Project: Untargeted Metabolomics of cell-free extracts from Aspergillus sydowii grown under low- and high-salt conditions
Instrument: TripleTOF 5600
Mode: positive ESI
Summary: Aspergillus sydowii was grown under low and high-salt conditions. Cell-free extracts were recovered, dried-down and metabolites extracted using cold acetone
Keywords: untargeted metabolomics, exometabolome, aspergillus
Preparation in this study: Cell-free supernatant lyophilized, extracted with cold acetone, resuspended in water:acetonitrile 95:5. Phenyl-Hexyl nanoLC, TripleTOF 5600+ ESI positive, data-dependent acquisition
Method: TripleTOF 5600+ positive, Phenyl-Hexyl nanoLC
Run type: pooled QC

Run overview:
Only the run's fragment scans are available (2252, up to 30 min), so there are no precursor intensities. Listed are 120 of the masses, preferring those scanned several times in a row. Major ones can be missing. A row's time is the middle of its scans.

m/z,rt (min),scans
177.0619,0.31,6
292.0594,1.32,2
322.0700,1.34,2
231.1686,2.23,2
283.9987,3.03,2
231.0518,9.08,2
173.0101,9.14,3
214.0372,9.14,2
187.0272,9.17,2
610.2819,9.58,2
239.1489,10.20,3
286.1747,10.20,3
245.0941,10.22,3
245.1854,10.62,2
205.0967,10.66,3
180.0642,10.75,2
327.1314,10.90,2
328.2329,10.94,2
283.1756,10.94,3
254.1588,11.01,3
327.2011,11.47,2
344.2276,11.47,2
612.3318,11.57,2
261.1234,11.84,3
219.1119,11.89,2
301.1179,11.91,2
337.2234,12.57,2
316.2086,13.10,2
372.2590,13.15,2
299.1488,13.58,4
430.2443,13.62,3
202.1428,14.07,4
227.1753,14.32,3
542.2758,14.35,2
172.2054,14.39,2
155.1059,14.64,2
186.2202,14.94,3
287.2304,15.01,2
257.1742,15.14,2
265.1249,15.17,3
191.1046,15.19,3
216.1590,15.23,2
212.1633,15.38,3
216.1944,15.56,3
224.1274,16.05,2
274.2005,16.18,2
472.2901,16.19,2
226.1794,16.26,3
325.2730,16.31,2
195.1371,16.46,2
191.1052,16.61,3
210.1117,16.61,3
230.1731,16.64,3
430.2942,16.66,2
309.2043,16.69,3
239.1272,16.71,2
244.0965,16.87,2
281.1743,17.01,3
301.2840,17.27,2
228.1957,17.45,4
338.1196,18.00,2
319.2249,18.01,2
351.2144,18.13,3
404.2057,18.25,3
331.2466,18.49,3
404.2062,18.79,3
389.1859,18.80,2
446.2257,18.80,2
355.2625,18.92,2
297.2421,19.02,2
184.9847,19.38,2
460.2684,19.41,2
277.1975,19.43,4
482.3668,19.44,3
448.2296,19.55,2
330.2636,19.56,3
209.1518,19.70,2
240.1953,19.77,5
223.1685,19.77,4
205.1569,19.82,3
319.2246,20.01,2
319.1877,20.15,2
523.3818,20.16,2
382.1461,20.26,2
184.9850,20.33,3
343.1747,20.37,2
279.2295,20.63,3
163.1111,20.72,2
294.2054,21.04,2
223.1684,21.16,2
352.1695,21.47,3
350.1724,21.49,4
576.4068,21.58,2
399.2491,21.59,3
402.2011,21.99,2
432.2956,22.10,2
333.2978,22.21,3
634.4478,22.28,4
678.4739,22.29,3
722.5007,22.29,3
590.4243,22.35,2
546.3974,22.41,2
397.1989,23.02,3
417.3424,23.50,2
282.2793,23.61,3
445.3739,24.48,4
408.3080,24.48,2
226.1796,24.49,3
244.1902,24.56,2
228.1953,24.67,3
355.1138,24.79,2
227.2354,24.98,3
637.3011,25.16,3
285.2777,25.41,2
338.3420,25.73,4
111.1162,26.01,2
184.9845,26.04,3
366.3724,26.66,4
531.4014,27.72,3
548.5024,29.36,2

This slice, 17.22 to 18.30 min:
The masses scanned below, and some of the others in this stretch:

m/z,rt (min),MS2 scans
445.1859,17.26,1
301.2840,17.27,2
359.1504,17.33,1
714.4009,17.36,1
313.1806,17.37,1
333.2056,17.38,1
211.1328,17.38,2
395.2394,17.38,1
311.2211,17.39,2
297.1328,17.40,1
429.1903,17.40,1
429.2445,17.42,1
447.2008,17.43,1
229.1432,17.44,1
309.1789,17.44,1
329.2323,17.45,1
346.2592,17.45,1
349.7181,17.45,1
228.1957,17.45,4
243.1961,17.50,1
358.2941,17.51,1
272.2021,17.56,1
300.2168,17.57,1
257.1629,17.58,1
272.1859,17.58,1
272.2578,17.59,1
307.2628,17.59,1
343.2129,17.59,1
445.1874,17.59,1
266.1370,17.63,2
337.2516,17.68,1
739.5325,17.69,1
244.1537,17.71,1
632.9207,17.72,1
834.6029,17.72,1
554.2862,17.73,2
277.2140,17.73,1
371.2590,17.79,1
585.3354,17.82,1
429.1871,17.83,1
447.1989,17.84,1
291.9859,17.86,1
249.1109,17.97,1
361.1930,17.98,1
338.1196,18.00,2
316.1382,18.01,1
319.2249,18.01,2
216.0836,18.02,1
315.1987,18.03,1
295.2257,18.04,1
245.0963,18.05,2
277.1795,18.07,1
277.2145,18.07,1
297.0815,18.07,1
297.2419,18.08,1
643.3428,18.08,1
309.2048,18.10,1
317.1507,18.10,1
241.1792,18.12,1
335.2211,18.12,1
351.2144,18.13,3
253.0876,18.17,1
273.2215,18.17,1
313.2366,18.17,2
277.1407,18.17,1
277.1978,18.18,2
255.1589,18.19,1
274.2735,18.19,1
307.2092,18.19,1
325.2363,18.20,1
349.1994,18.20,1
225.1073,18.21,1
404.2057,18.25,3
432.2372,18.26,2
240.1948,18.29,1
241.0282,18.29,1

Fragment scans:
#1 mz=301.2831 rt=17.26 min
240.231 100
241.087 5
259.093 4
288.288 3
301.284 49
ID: C17H37N2O2+; most likely C17H36N2O2 as [M+H]+. No structure assigned. Estimated probability 0.99.
Peak formulas, by exact mass: m/z 240.231 C15H30NO+ (C2H7NO lost); m/z 301.284 precursor

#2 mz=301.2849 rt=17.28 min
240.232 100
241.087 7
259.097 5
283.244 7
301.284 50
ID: Formula candidates: C17H37N2O2+, score 0.10.

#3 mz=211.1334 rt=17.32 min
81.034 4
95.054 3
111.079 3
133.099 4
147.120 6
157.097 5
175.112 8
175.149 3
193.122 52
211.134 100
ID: C12H19O3+; most likely C12H18O3 as [M+H]+. No structure assigned. Estimated probability 0.86.
Peak formulas, by exact mass: m/z 81.034 C5H5O+; m/z 111.079 C7H11O+; m/z 175.112 C12H15O+ (2 H2O lost); m/z 193.122 C12H17O2+ (H2O lost); m/z 211.134 precursor

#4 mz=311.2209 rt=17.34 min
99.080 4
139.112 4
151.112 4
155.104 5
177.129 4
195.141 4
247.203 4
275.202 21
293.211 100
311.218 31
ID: C18H31O4+; most likely C18H30O4 as [M+H]+. No structure assigned. Estimated probability 0.77.
Peak formulas, by exact mass: m/z 139.112 C9H15O+; m/z 275.202 C18H27O2+ (2 H2O lost); m/z 293.211 C18H29O3+ (H2O lost)

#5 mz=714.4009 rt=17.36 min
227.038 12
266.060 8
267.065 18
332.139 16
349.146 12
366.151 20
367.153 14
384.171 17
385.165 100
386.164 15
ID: Formula candidates: C36H60NO13+, score 0.10; C43H56NO8+, score 0.08.

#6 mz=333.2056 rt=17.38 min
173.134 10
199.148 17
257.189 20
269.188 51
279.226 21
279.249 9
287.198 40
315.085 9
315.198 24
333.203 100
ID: C20H29O4+; most likely C20H28O4 as [M+H]+. No structure assigned. Estimated probability 0.92.
Peak formulas, by exact mass: m/z 173.134 C13H17+; m/z 199.148 C15H19+; m/z 257.189 C18H25O+ (C2H4O3 lost); m/z 269.188 C19H25O+ (CH2O2 + H2O lost); m/z 287.198 C19H27O2+ (CH2O2 lost); m/z 315.198 C20H27O3+ (H2O lost); m/z 333.203 precursor

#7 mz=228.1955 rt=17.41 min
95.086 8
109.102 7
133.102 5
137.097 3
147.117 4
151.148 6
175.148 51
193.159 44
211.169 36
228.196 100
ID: The ion is C13H26NO2+. Estimated probability 1.00. Class: Fatty Acyls.
Peak formulas, by exact mass: m/z 95.086 C7H11+; m/z 109.102 C8H13+; m/z 133.102 C10H13+; m/z 147.117 C11H15+; m/z 151.148 C11H19+ (C2H7NO2 lost); m/z 175.148 C13H19+ (2 H2O + NH3 lost); m/z 193.159 C13H21O+ (H2O + NH3 lost); m/z 211.169 C13H23O2+ (NH3 lost); m/z 228.196 precursor

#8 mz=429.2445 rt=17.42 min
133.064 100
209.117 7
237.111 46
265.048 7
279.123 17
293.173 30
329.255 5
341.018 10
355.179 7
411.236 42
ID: Mass differences fit H2O to 411.236.

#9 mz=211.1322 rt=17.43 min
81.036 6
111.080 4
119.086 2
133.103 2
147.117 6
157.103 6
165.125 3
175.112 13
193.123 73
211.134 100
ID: C12H19O3+; most likely C12H18O3 as [M+H]+. No structure assigned. Estimated probability 0.98.
Candidates for C12H18O3 [M+H]+, with the chance of each: 0.11 2-furan-octanoic acid, O=C(O)CCCCCCCc1ccco1; 0.89 something else
Peak formulas, by exact mass: m/z 111.080 C7H11O+; m/z 147.117 C11H15+ (CH2O2 + H2O lost); m/z 175.112 C12H15O+ (2 H2O lost); m/z 193.123 C12H17O2+ (H2O lost); m/z 211.134 precursor

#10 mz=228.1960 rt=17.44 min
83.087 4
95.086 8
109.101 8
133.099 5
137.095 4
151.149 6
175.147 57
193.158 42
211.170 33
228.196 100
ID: The ion is C13H26NO2+. Estimated probability 1.00. Class: Fatty Acyls.
Peak formulas, by exact mass: m/z 95.086 C7H11+; m/z 109.101 C8H13+; m/z 151.149 C11H19+ (C2H7NO2 lost); m/z 175.147 C13H19+ (2 H2O + NH3 lost); m/z 193.158 C13H21O+ (H2O + NH3 lost); m/z 211.170 C13H23O2+ (NH3 lost); m/z 228.196 precursor

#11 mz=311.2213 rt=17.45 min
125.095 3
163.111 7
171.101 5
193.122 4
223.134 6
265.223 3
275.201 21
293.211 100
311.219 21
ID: The ion is C18H31O4+. Estimated probability 0.98.
Peak formulas, by exact mass: m/z 163.111 C11H15O+; m/z 171.101 C9H15O3+; m/z 223.134 C13H19O3+ (C5H12O lost); m/z 275.201 C18H27O2+ (2 H2O lost); m/z 293.211 C18H29O3+ (H2O lost); m/z 311.219 precursor

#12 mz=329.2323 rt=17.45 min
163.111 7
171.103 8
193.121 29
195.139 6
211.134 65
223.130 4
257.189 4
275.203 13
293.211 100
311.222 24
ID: C18H33O5+; most likely C18H32O5 as [M+H]+. No structure assigned. Estimated probability 0.86.
Peak formulas, by exact mass: m/z 163.111 C11H15O+; m/z 171.103 C9H15O3+; m/z 195.139 C12H19O2+; m/z 211.134 C12H19O3+; m/z 275.203 C18H27O2+ (3 H2O lost); m/z 293.211 C18H29O3+ (2 H2O lost); m/z 311.222 C18H31O4+ (H2O lost)

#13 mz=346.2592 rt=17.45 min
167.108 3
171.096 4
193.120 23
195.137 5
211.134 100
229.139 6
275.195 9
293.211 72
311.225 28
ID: Elutes with scan 12, and together they fit one molecule, C18H32O5, as [M+H]+ there and [M+NH4]+ here. The ion is then C18H36NO5+.

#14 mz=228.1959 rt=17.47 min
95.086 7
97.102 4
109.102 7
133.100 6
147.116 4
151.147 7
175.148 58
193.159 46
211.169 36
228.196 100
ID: The ion is C13H26NO2+. Estimated probability 1.00. Class: Fatty Acyls.
Peak formulas, by exact mass: m/z 95.086 C7H11+; m/z 97.102 C7H13+; m/z 109.102 C8H13+; m/z 133.100 C10H13+; m/z 147.116 C11H15+; m/z 151.147 C11H19+ (C2H7NO2 lost); m/z 175.148 C13H19+ (2 H2O + NH3 lost); m/z 193.159 C13H21O+ (H2O + NH3 lost); m/z 211.169 C13H23O2+ (NH3 lost); m/z 228.196 precursor

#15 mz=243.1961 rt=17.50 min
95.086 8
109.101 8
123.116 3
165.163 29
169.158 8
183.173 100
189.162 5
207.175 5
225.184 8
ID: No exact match. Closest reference: 3-hydroxy-8-undecenoic acid, CCC=CCCCCC(O)CC(=O)O ([M+H]+ 201.1485), shifted by +42.0470 (+C3H6). So [M+H]+ of C14H26O3. Probably C3H6 more (longer chain); the site is not known. Treat the relationship as a lead only.
Peak formulas, by exact mass: m/z 95.086 C7H11+; m/z 109.101 C8H13+; m/z 123.116 C9H15+; m/z 165.163 C12H21+ (C2H6O3 lost); m/z 183.173 C12H23O+ (C2H4O2 lost); m/z 189.162 C14H21+ (3 H2O lost); m/z 207.175 C14H23O+ (2 H2O lost); m/z 225.184 C14H25O2+ (H2O lost)

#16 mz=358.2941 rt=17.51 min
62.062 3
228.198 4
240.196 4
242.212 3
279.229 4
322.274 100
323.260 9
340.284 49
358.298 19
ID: The ion is C20H40NO4+. Estimated probability 1.00.
Peak formulas, by exact mass: m/z 322.274 C20H36NO2+ (2 H2O lost); m/z 323.260 C20H35O3+ (H2O + NH3 lost); m/z 340.284 C20H38NO3+ (H2O lost); m/z 358.298 precursor

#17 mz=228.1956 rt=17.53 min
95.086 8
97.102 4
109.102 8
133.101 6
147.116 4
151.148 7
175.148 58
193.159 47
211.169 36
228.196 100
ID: The ion is C13H26NO2+. Estimated probability 1.00. Class: Fatty Acyls.
Peak formulas, by exact mass: m/z 95.086 C7H11+; m/z 97.102 C7H13+; m/z 109.102 C8H13+; m/z 133.101 C10H13+; m/z 147.116 C11H15+; m/z 151.148 C11H19+ (C2H7NO2 lost); m/z 175.148 C13H19+ (2 H2O + NH3 lost); m/z 193.159 C13H21O+ (H2O + NH3 lost); m/z 211.169 C13H23O2+ (NH3 lost); m/z 228.196 precursor

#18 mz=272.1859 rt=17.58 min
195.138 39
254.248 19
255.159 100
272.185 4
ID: C14H26NO4+; most likely C14H22O4 as [M+NH4]+. No structure assigned. Estimated probability 0.93.
Peak formulas, by exact mass: m/z 195.138 C12H19O2+ (C2H7NO2 lost); m/z 255.159 C14H23O4+ (NH3 lost); m/z 272.185 precursor

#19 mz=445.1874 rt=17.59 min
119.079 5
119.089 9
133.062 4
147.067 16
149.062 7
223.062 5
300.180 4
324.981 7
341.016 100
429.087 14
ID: Reads as siloxane background ion. Estimated probability 0.95.

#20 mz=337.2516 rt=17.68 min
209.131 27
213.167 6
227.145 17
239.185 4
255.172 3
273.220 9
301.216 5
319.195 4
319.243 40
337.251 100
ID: Best ion formula, uncertain: C24H33O+. Estimated probability 0.63.
Peak formulas, by exact mass: m/z 227.145 C16H19O+; m/z 255.172 C18H23O+ (C6H10 lost); m/z 273.220 C19H29O+ (C5H4 lost); m/z 319.243 C24H31+ (H2O lost); m/z 337.251 precursor

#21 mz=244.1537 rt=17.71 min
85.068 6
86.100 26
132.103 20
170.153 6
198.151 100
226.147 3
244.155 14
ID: Best ion formula, uncertain: C12H22NO4+. This spectrum alone may not be enough to confirm it.

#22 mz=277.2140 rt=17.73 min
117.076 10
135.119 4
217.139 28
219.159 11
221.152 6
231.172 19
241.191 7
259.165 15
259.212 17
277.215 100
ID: Best ion formula, uncertain: C18H29O2+. This scan alone may not settle the call.

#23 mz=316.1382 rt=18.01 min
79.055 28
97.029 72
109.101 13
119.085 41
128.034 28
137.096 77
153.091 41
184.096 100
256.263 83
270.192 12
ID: Mass differences fit C5H8O4 to 184.096. Fragments with one fitting formula: 109.101 C8H13+, 79.055 C6H7+.

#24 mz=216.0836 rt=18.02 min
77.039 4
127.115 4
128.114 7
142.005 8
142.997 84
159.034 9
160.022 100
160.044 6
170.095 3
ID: Mass differences fit C4H8 to 160.022.

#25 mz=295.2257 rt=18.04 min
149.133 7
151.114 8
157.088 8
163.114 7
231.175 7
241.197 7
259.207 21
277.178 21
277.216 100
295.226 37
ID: C18H31O3+; most likely C18H30O3 as [M+H]+. No structure assigned. Estimated probability 0.90.
Peak formulas, by exact mass: m/z 149.133 C11H17+; m/z 231.175 C16H23O+; m/z 241.197 C18H25+ (3 H2O lost); m/z 259.207 C18H27O+ (2 H2O lost); m/z 277.216 C18H29O2+ (H2O lost); m/z 295.226 precursor

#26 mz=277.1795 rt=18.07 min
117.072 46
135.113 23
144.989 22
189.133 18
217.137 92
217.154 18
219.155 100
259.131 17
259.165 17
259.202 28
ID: Best ion formula, uncertain: C17H25O3+. This spectrum alone may not be enough to confirm it.

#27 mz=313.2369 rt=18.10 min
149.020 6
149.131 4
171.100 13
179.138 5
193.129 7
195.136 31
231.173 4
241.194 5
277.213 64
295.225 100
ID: The ion is C18H33O4+. Another ion of the same compound would help confirm this. Estimated probability 0.97.
Peak formulas, by exact mass: m/z 149.131 C11H17+; m/z 195.136 C12H19O2+; m/z 231.173 C16H23O+; m/z 241.194 C18H25+; m/z 295.225 C18H31O3+ (H2O lost)

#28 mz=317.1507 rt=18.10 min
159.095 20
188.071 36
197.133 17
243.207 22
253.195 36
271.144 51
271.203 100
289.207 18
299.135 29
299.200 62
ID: The ion is C17H21N2O4+. This scan alone may not settle the call.

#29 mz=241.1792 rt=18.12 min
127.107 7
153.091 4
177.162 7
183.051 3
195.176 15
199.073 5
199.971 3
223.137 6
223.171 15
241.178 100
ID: The ion is C14H25O3+. Estimated probability 0.98.
Peak formulas, by exact mass: m/z 153.091 C9H13O2+ (C5H12O lost); m/z 177.162 C13H21+ (CH2O2 + H2O lost); m/z 195.176 C13H23O+ (CH2O2 lost); m/z 223.171 C14H23O2+ (H2O lost); m/z 241.178 precursor

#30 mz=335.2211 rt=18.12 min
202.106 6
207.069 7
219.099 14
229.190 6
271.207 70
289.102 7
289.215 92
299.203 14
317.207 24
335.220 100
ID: The ion is C20H31O4+. Estimated probability 1.00.
Peak formulas, by exact mass: m/z 271.207 C19H27O+ (CH2O2 + H2O lost); m/z 289.215 C19H29O2+ (CH2O2 lost); m/z 335.220 precursor

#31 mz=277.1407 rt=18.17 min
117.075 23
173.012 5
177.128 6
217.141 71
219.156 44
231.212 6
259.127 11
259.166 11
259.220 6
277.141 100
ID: Best ion formula, uncertain: C16H21O4+. Another ion of the same compound would help confirm this.

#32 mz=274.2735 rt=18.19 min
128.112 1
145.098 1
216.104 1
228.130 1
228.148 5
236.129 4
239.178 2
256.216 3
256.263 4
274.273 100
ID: Best ion formula, uncertain: C16H36NO2+.

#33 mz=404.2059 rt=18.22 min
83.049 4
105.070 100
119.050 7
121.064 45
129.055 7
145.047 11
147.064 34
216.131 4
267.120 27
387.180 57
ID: C22H30NO6+; most likely C22H26O6 as [M+NH4]+. No structure assigned. Estimated probability 0.98.
Candidates for C22H26O6 [M+NH4]+, with the chance of each: 0.47 Cc1ccc(C2OC3COC(c4ccc(C)cc4)OC3C(C(O)CO)O2)cc1; 0.06 Cc1cccc(C2OC3COC(c4cccc(C)c4)OC3C(C(O)CO)O2)c1; 0.05 Cc1ccccc1C1OC2COC(c3ccccc3C)OC2C(C(O)CO)O1; 0.04 Cc1ccc(C2OCC(C3OC(c4ccc(C)cc4)OC3C(O)CO)O2)cc1; 0.38 something else
Peak formulas, by exact mass: m/z 105.070 C8H9+; m/z 119.050 C8H7O+; m/z 121.064 C8H9O+; m/z 129.055 C6H9O3+; m/z 147.064 C6H11O4+; m/z 387.180 C22H27O6+ (NH3 lost)

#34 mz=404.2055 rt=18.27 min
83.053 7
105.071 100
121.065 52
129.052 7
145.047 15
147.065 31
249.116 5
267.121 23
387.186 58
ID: C22H30NO6+; most likely C22H26O6 as [M+NH4]+. No structure assigned. Estimated probability 0.97.
Candidates for C22H26O6 [M+NH4]+, with the chance of each: 0.47 Cc1ccc(C2OC3COC(c4ccc(C)cc4)OC3C(C(O)CO)O2)cc1; 0.06 Cc1cccc(C2OC3COC(c4cccc(C)c4)OC3C(C(O)CO)O2)c1; 0.05 Cc1ccccc1C1OC2COC(c3ccccc3C)OC2C(C(O)CO)O1; 0.04 Cc1ccc(C2OCC(C3OC(c4ccc(C)cc4)OC3C(O)CO)O2)cc1; 0.38 something else
Peak formulas, by exact mass: m/z 105.071 C8H9+; m/z 121.065 C8H9O+; m/z 147.065 C6H11O4+; m/z 267.121 C14H19O5+

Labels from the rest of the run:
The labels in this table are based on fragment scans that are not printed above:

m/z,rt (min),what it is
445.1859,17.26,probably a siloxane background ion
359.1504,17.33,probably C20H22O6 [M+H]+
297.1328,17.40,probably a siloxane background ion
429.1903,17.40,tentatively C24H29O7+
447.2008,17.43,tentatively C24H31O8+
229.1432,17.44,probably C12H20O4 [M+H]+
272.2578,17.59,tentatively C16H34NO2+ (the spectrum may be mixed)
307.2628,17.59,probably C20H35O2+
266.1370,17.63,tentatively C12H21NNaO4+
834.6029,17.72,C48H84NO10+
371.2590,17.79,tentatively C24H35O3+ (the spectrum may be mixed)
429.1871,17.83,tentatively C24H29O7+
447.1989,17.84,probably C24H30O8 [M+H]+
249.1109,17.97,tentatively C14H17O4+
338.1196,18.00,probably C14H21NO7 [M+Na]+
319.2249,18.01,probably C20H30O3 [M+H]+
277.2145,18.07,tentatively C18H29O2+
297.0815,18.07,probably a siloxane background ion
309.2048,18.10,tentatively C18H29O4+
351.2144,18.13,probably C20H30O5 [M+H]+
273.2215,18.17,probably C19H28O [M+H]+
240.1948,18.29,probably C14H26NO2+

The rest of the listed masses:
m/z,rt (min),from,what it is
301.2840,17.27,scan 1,probably C17H36N2O2 [M+H]+
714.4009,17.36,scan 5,unassigned
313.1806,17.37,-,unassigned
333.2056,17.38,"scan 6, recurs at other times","probably C20H28O4 [M+H]+ (perhaps background, or a peak's tail)"
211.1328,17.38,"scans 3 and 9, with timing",probably [M+H-H2O]+ of the molecule that gives 229.1432 (C12H20O4)
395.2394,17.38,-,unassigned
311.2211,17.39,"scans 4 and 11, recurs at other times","probably C18H30O4 [M+H]+ (perhaps background, or a peak's tail)"
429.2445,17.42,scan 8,unassigned
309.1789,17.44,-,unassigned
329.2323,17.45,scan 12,probably C18H32O5 [M+H]+
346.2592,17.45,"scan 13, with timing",probably [M+NH4]+ of the molecule that gives 329.2323 (C18H32O5)
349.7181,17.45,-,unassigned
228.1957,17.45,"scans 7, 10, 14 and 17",C13H26NO2+
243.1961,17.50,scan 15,probably C14H26O3 [M+H]+
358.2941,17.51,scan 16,C20H40NO4+
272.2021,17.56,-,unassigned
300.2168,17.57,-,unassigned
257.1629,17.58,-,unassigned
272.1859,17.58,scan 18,probably C14H22O4 [M+NH4]+
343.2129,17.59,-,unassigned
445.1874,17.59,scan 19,probably a siloxane background ion
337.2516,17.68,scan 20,tentatively C24H33O+
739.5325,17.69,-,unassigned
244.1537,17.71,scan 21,tentatively C12H22NO4+
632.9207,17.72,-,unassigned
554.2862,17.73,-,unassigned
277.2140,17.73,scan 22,tentatively C18H29O2+
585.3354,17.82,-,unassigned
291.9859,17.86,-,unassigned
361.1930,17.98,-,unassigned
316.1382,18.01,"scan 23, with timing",probably [M+H]+ of the molecule that gives 338.1196 (C14H21NO7)
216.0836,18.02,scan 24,unassigned
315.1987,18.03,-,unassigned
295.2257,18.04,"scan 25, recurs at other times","probably C18H30O3 [M+H]+ (perhaps background, or a peak's tail)"
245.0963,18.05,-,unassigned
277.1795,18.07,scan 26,tentatively C17H25O3+
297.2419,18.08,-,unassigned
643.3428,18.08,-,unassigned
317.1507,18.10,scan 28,probably C17H21N2O4+
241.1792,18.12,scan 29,C14H25O3+
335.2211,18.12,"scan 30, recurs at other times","C20H31O4+ (perhaps background, or a peak's tail)"
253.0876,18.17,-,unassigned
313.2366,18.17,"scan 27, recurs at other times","probably C18H33O4+ (perhaps background, or a peak's tail)"
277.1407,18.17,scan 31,tentatively C16H21O4+
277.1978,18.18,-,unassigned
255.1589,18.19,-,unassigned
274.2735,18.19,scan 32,tentatively C16H36NO2+
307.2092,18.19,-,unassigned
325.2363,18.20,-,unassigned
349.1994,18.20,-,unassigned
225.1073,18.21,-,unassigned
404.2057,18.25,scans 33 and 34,probably C22H26O6 [M+NH4]+
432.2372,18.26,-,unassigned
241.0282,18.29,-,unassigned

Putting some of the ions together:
- At 17.44 min, 2 masses probably come from one molecule, C12H20O4: 229.1432 [M+H]+ and 211.1328 [M+H-H2O]+.
- At 17.45 min, 2 masses probably come from one molecule, C18H32O5: 329.2323 [M+H]+ and 346.2592 [M+NH4]+.
- At 18.00 min, 2 masses probably come from one molecule, C14H21NO7: 338.1196 [M+Na]+ and 316.1382 [M+H]+.